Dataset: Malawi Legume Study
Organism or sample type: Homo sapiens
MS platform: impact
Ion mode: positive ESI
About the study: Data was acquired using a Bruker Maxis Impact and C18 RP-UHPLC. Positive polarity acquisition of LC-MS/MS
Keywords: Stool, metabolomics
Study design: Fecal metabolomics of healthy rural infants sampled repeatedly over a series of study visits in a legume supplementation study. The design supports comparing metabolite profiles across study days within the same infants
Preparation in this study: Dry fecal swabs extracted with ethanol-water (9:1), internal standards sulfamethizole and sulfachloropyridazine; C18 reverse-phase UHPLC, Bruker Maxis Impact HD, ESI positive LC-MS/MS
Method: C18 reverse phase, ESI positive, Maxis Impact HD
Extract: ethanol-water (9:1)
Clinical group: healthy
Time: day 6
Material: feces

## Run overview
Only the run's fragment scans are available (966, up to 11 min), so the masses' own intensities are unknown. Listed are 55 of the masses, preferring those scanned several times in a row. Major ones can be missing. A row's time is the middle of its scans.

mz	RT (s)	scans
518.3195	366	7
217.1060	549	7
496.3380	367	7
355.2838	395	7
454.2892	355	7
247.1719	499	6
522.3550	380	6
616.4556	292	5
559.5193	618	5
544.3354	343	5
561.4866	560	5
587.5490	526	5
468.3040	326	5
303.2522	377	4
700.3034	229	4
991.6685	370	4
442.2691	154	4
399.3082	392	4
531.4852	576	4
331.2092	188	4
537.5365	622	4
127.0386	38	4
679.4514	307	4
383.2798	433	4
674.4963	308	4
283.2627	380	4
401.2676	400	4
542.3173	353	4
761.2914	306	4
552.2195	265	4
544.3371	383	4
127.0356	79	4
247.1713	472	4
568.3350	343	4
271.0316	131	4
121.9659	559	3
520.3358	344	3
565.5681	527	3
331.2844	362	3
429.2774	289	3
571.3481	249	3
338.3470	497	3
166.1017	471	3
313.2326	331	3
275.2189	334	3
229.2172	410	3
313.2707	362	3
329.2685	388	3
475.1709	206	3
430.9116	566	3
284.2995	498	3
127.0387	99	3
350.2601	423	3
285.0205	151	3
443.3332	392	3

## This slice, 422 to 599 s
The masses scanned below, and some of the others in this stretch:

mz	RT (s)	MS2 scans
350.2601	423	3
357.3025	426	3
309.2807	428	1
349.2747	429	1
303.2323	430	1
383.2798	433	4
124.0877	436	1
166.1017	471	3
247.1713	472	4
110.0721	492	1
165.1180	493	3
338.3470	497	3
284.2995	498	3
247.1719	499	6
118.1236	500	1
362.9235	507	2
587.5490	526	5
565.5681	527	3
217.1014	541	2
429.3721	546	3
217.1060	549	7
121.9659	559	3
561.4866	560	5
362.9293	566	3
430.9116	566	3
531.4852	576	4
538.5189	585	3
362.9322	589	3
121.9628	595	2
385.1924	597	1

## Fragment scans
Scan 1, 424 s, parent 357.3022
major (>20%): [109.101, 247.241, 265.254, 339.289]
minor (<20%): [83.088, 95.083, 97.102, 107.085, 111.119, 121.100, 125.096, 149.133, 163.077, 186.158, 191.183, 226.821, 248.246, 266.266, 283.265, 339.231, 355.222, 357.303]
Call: [M+H]+ of C21H40O4. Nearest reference: MG 18:1; the fit is partial. The chain is known only by its carbons and double bonds. (monoacylglycerol).
Fragment ions: m/z 357.303 C21H41O4+ precursor | m/z 339.289 C21H39O3+ loss of H2O | m/z 283.265 C18H35O2+ loss of C3H6O2 | m/z 265.254 C18H33O+ loss of C3H8O3 | m/z 247.241 C18H31+ | m/z 149.133 C11H17+ | m/z 125.096 C8H13O+ | m/z 109.101 C8H13+ | m/z 107.085 C8H11+ | m/z 97.102 C7H13+

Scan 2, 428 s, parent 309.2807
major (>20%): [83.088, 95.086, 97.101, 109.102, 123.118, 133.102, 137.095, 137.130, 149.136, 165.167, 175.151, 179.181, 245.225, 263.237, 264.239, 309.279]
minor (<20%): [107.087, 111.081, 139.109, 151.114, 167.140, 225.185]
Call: Ion C20H37O2+, likely [M+H]+ of C20H36O2; structure open. This scan alone may not settle the call.
Fragment ions: m/z 309.279 C20H37O2+ precursor | m/z 263.237 C18H31O+ loss of C2H6O | m/z 245.225 C18H29+ | m/z 225.185 C14H25O2+ loss of C6H12 | m/z 137.095 C9H13O+ | m/z 133.102 C10H13+ | m/z 123.118 C9H15+ | m/z 111.081 C7H11O+ | m/z 109.102 C8H13+ | m/z 97.101 C7H13+ | m/z 95.086 C7H11+

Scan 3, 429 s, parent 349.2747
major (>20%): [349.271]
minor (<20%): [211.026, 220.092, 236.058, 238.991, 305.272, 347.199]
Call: Ion formula probably C22H37O3+. This scan alone may not settle the call.

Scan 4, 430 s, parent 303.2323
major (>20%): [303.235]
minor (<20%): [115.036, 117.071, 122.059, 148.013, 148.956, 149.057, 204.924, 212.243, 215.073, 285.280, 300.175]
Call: Ion formula probably C20H31O2+.

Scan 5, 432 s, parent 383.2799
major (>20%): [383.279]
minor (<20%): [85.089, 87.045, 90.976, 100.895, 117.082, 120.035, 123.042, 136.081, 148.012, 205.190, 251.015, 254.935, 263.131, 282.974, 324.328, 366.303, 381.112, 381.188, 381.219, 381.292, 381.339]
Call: Ion formula probably C22H39O5+. This scan alone may not settle the call.

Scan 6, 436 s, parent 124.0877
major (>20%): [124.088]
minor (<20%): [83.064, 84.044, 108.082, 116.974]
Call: Ion formula probably C6H10N3+. This scan alone may not settle the call.

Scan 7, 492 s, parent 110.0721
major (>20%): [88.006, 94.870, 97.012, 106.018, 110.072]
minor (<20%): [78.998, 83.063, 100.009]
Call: Ion C5H8N3+, likely [M+H]+ of C5H7N3; structure open. Some main peaks are unassigned, so the spectrum may be mixed.

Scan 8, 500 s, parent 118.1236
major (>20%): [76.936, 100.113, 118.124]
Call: Ion formula probably C6H16NO+. This scan alone may not settle the call.

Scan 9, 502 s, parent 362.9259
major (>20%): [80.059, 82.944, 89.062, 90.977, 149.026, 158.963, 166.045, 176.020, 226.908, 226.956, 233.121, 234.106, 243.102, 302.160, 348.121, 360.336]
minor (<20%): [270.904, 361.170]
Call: Likely salt cluster ion. This scan alone may not settle the call.

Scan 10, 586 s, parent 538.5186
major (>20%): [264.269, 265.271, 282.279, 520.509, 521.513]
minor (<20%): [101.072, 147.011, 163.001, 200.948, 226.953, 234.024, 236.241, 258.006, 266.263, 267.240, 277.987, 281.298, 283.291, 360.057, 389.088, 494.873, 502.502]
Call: Level 3: Cer 18:1;O2/16:0 | C34H67NO3 | [M+H]+.
Fragment ions: m/z 520.509 C34H66NO2+ loss of H2O | m/z 502.502 C34H64NO+ loss of 2 H2O | m/z 282.279 C18H36NO+ | m/z 264.269 C18H34N+

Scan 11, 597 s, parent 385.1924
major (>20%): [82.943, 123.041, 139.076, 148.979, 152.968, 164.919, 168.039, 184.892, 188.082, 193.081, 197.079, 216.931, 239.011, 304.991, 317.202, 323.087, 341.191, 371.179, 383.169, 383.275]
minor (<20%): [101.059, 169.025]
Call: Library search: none. No formula scored well. Small ions: 168.039 C6H6N3O3+.

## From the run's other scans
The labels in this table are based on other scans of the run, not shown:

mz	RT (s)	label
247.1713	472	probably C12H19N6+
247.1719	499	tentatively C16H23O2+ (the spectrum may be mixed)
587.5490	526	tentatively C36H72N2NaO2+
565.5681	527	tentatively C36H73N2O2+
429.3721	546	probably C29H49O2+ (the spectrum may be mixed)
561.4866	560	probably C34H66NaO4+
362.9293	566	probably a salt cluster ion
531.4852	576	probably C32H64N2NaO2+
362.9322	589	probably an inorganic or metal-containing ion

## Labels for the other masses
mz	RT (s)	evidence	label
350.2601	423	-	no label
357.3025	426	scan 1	tentatively MG 18:1 or an isomer, C21H40O4 [M+H]+
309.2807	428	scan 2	probably C20H36O2 [M+H]+
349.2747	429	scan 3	tentatively C22H37O3+
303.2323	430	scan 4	tentatively C20H31O2+
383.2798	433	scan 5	tentatively C22H39O5+
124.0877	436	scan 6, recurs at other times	tentatively C6H10N3+ (perhaps background, or a peak's tail)
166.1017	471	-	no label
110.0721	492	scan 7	probably C5H7N3 [M+H]+ (the spectrum may be mixed)
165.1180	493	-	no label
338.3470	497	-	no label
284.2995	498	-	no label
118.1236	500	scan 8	tentatively C6H16NO+
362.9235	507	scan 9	probably a salt cluster ion
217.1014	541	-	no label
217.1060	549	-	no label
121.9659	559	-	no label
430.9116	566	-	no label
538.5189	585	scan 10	Cer 18:1;O2/16:0, C34H67NO3 [M+H]+
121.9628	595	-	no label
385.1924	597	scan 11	no label